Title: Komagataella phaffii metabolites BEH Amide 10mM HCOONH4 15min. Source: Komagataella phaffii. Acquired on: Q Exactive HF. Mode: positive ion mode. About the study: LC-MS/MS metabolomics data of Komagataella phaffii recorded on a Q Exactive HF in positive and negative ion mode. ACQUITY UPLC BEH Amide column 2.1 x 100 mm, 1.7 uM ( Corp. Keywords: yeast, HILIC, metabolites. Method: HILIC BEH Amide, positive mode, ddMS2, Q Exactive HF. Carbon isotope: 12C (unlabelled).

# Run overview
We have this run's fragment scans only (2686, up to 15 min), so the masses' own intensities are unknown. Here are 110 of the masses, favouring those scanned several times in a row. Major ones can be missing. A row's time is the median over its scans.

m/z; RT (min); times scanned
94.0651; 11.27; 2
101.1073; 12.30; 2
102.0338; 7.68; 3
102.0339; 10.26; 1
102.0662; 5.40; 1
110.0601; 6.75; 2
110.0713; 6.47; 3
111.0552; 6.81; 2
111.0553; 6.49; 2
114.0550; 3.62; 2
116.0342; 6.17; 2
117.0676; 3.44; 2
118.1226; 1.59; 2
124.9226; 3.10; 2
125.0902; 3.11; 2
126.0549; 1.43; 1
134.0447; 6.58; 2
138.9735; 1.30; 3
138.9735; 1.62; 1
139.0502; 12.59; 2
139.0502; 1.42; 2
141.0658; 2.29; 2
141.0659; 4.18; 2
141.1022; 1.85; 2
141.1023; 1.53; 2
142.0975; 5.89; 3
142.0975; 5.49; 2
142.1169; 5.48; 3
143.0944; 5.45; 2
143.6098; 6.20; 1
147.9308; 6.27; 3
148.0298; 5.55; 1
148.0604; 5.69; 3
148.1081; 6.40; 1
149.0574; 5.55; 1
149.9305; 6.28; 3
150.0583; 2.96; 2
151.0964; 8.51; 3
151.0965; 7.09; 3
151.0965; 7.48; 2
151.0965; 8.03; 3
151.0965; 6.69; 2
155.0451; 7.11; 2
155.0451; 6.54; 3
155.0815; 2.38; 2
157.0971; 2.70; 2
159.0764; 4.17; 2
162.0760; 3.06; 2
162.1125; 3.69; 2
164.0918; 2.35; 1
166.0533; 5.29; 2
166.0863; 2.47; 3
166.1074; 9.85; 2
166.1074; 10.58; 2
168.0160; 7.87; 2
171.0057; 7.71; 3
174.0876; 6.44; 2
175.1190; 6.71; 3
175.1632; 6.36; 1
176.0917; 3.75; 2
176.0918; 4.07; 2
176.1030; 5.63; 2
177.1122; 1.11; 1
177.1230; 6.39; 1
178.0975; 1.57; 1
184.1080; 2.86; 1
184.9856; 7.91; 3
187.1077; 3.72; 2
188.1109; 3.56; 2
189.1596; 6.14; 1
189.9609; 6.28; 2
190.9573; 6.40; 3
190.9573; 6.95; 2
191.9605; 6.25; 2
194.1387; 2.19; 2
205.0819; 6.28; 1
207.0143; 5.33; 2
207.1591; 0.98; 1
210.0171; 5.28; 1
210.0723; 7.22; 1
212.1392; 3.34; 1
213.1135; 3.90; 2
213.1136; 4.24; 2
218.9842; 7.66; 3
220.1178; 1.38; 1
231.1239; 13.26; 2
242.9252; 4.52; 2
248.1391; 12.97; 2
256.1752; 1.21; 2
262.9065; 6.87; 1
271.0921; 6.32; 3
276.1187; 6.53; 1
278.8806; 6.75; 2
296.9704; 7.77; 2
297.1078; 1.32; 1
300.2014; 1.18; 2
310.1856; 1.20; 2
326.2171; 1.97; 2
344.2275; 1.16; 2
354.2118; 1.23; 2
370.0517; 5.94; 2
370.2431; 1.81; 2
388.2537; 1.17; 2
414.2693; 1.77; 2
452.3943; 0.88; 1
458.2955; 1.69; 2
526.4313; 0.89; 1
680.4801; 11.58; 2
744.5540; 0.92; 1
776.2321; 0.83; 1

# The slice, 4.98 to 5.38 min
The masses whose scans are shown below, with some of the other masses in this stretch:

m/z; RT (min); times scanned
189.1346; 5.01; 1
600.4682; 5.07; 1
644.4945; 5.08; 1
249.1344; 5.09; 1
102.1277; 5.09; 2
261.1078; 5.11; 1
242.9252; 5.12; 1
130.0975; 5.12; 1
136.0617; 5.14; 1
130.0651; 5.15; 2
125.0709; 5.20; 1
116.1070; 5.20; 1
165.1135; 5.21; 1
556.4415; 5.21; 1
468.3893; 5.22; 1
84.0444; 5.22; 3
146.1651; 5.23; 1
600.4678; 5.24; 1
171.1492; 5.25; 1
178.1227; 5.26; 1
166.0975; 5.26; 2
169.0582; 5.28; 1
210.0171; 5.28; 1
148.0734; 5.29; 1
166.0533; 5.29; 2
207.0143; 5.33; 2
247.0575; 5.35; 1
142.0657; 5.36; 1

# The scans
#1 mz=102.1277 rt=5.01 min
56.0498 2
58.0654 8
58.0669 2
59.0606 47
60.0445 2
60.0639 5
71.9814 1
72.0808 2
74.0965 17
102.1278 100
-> Composition C6H16N+; not identified further.

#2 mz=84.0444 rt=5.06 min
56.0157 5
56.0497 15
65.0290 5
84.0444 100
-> C4H6NO+; most likely C4H5NO as [M+H]+. No structure assigned. Confidence 0.90.
Annotated peaks: 56.0497 C3H6N+; 84.0444 precursor

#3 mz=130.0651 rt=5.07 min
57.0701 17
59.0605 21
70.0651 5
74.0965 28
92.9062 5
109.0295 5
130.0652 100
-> Tentative composition C9H8N+.

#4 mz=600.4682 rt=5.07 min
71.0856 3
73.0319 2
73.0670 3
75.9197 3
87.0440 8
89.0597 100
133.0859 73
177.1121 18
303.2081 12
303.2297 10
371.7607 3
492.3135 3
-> Polidocanol, CCCCCCCCCCCCOCCOCCOCCOCCOCCOCCOCCOCCOCCO or a close isomer (C30H62O10, [M+NH4]+). Confidence 0.96. Likely class: Organooxygen compounds.
Annotated peaks: 87.0440 C4H7O2+; 89.0597 C4H9O2+; 133.0859 C6H13O3+; 177.1121 C8H17O4+
Chance of each structure for C30H62O10 [M+NH4]+: Polidocanol, CCCCCCCCCCCCOCCOCCOCCOCCOCCOCCOCCOCCOCCO 0.43; other 0.57

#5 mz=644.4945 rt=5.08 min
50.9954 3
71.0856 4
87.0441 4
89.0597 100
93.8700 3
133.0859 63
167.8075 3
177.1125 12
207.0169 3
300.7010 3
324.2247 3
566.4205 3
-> C32H70NO11+; most likely C32H66O11 as [M+NH4]+. No structure assigned. Confidence 0.87. Likely class: Organooxygen compounds.
Annotated peaks: 87.0441 C4H7O2+; 89.0597 C4H9O2+; 133.0859 C6H13O3+; 177.1125 C8H17O4+
Chance of each structure for C32H66O11 [M+NH4]+: CCCCCCCCCCCCOCCOCCOCCOCCOCCOCCOCCOCCOCCOCCO 0.20; CC(C)CC(C)CC(CC(C)C)OCCOCCOCCOCCOCCOCCOCCOCCOCCOCCO 0.06; CCCCCCCCCCC(C)OCCOCCOCCOCCOCCOCCOCCOCCOCCOCCO (in silico) 0.04; other 0.70

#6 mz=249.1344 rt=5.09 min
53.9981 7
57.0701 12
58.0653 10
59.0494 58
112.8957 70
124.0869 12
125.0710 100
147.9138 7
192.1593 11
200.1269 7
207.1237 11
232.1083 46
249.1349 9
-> Possibly a dimer of the ion at 125.0710. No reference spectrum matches. No formula scored well. Mass differences fit NH3 to 232.1083, C2H2O to 207.1237. Fragments with one fitting formula: 125.0710 C6H9N2O+, 124.0869 C6H10N3+, 59.0494 C3H7O+, 58.0653 C3H8N+, 57.0701 C4H9+.

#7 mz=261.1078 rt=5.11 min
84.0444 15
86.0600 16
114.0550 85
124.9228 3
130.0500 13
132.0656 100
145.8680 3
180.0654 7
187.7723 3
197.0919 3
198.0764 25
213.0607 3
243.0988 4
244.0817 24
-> C10H17N2O6+; most likely C10H16N2O6 as [M+H]+. No structure assigned. Confidence 0.99. Likely class: Carboxylic acids and derivatives.
Annotated peaks: 84.0444 C4H6NO+; 86.0600 C4H8NO+; 114.0550 C5H8NO2+; 130.0500 C5H8NO3+; 132.0656 C5H10NO3+; 180.0654 C9H10NO3+; 198.0764 C9H12NO4+; 244.0817 C10H14NO6+
Chance of each structure for C10H16N2O6 [M+H]+: NC(CCC(=O)NCC(=O)CCC(=O)O)C(=O)O (in silico) 0.09; NC(CCC(=O)NC(CCC=O)C(=O)O)C(=O)O 0.06; NC(CCC(=O)NC(C=O)CCC(=O)O)C(=O)O (in silico) 0.03; other 0.82

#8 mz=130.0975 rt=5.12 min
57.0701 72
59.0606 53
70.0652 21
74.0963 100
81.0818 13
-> Composition C5H12N3O+; not identified further. Confidence 0.99.
Annotated peaks: 57.0701 C4H9+; 59.0606 C2H7N2+; 70.0652 C4H8N+; 74.0963 C4H12N+

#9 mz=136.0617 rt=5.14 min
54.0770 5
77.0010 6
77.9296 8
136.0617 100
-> Tentative composition C5H6N5+.

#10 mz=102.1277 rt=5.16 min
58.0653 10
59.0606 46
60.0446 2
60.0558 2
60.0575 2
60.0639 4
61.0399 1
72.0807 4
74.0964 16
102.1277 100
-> Composition C6H16N+; not identified further.

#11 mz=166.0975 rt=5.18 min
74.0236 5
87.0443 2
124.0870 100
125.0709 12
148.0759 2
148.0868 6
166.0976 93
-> Composition C8H12N3O+; not identified further. Confidence 1.00. Likely class: Organonitrogen compounds.
Annotated peaks: 124.0870 C6H10N3+; 125.0709 C6H9N2O+; 148.0868 C8H10N3+; 166.0976 precursor

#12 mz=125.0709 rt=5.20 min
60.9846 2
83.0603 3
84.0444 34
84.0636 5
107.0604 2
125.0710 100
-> Composition C6H9N2O+; not identified further. Confidence 1.00.
Annotated peaks: 83.0603 C4H7N2+; 84.0444 C4H6NO+; 107.0604 C6H7N2+; 125.0710 precursor

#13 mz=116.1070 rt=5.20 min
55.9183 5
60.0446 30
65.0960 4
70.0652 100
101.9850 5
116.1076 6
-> Composition C6H14NO+; not identified further. Confidence 1.00.
Annotated peaks: 60.0446 C2H6NO+; 70.0652 C4H8N+; 116.1076 precursor

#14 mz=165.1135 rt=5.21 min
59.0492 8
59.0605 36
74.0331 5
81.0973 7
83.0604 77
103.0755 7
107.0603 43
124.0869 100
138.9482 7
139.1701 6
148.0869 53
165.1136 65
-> Composition C8H13N4+; not identified further. Confidence 1.00.
Annotated peaks: 59.0605 C2H7N2+; 83.0604 C4H7N2+; 107.0603 C6H7N2+; 124.0869 C6H10N3+; 148.0869 C8H10N3+; 165.1136 precursor

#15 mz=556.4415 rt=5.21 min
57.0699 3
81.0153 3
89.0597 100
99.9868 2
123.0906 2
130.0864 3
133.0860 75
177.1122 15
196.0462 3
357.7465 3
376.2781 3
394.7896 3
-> [M+NH4]+ of C28H58O9; a weak lead is Octaethylene glycol monododecyl ether, CCCCCCCCCCCCOCCOCCOCCOCCOCCOCCOCCOCCO or something close to it. Confidence 0.52. Likely class: Organooxygen compounds.
Annotated peaks: 89.0597 C4H9O2+; 133.0860 C6H13O3+; 177.1122 C8H17O4+
Chance of each structure for C28H58O9 [M+NH4]+: Octaethylene glycol monododecyl ether, CCCCCCCCCCCCOCCOCCOCCOCCOCCOCCOCCOCCO 0.41; other 0.59

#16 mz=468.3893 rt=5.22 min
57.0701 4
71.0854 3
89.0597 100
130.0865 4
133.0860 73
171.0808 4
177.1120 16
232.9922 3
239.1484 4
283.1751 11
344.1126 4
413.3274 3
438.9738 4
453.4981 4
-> C24H54NO7+; most likely C24H50O7 as [M+NH4]+. No structure assigned. Confidence 0.88. Likely class: Organooxygen compounds.
Annotated peaks: 239.1484 C10H23O6+; 283.1751 C12H27O7+
Chance of each structure for C24H50O7 [M+NH4]+: Hexaethylene glycol monododecyl ether, CCCCCCCCCCCCOCCOCCOCCOCCOCCOCCO 0.09; CCCCCCCCCCC(C)OCCOCCOCCOCCOCCOCCO (in silico) 0.05; CCCCCCCC(CCCC)OCCOCCOCCOCCOCCOCCO 0.04; other 0.82

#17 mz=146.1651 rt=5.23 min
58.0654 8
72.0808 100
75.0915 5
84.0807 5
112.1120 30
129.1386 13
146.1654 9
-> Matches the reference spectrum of spermidine. Formula C7H19N3, ion [M+H]+, structure C(CN)CCNCCCN. (Organic nitrogen compounds > Organonitrogen compounds).
Annotated peaks: 58.0654 C3H8N+; 72.0808 C4H10N+ from *CCCCN; 75.0915 C3H11N2+; 129.1386 C7H17N2+; 146.1654 precursor

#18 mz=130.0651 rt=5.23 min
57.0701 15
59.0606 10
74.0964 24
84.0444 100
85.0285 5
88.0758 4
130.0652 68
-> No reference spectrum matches. No formula scored well.

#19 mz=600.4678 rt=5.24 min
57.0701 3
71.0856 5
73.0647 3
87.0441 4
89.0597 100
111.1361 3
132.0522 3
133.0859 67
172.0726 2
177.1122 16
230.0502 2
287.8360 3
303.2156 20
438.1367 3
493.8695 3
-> Polidocanol, CCCCCCCCCCCCOCCOCCOCCOCCOCCOCCOCCOCCOCCO or a close isomer (C30H62O10, [M+NH4]+). Confidence 0.96. Likely class: Organooxygen compounds.
Annotated peaks: 71.0856 C5H11+; 87.0441 C4H7O2+; 89.0597 C4H9O2+; 133.0859 C6H13O3+; 177.1122 C8H17O4+
Chance of each structure for C30H62O10 [M+NH4]+: Polidocanol, CCCCCCCCCCCCOCCOCCOCCOCCOCCOCCOCCOCCOCCO 0.43; other 0.57

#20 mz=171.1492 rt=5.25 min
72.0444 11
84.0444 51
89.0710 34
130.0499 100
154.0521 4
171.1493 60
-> Tentative composition C9H19N2O+.

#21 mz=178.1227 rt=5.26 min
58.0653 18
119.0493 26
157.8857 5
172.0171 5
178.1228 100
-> C11H16NO+; most likely C11H15NO as [M+H]+. No structure assigned. Confidence 0.94.
Annotated peaks: 58.0653 C3H8N+; 119.0493 C8H7O+; 178.1228 precursor

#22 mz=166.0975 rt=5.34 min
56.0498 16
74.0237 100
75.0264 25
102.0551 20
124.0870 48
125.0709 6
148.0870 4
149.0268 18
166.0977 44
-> Composition C8H12N3O+; not identified further. This scan alone may not settle the call. Some main peaks are unassigned, so the spectrum may be mixed.

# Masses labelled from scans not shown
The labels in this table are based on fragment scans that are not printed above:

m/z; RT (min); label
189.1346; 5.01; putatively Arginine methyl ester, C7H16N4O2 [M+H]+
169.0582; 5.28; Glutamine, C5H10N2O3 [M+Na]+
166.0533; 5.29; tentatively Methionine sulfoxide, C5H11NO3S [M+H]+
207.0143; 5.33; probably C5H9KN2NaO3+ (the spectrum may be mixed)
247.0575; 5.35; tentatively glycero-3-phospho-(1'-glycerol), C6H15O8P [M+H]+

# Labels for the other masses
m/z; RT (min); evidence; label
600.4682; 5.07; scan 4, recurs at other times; Polidocanol or an isomer, C30H62O10 [M+NH4]+, usually a lab contaminant (perhaps background, or a peak's tail)
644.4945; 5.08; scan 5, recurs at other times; probably C32H66O11 [M+NH4]+ (perhaps background, or a peak's tail)
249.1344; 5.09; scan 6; unassigned
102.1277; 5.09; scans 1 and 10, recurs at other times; probably C6H16N+ (perhaps background, or a peak's tail)
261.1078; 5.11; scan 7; probably C10H16N2O6 [M+H]+
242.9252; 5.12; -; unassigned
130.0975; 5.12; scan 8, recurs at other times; C5H12N3O+ (perhaps background, or a peak's tail)
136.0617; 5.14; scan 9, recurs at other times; tentatively C5H6N5+ (perhaps background, or a peak's tail)
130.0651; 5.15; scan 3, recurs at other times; tentatively C9H8N+ (perhaps background, or a peak's tail)
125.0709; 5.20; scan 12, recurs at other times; C6H9N2O+ (perhaps background, or a peak's tail)
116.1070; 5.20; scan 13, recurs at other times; C6H14NO+ (perhaps background, or a peak's tail)
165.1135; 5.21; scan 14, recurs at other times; C8H13N4+ (perhaps background, or a peak's tail)
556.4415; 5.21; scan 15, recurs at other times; tentatively Octaethylene glycol monododecyl ether or an isomer, C28H58O9 [M+NH4]+, usually a lab contaminant (perhaps background, or a peak's tail)
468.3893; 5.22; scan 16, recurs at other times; probably C24H50O7 [M+NH4]+ (perhaps background, or a peak's tail)
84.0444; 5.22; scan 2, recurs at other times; probably C4H5NO [M+H]+ (perhaps background, or a peak's tail)
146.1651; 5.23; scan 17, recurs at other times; putatively spermidine, C7H19N3 [M+H]+ (perhaps background, or a peak's tail)
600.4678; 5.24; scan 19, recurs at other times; Polidocanol or an isomer, C30H62O10 [M+NH4]+, usually a lab contaminant (perhaps background, or a peak's tail)
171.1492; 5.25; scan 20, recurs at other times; tentatively C9H19N2O+ (perhaps background, or a peak's tail)
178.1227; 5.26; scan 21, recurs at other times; probably C11H15NO [M+H]+ (perhaps background, or a peak's tail)
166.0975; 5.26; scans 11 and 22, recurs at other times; C8H12N3O+ (perhaps background, or a peak's tail)
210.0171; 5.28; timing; probably [M+2Na-H]+ of the molecule that gives 166.0533 (tentatively Methionine sulfoxide)
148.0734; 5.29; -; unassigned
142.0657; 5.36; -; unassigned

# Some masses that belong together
- At 5.29 min, 2 masses probably come from one molecule, tentatively Methionine sulfoxide (C5H11NO3S): 166.0533 [M+H]+ and 210.0171 [M+2Na-H]+.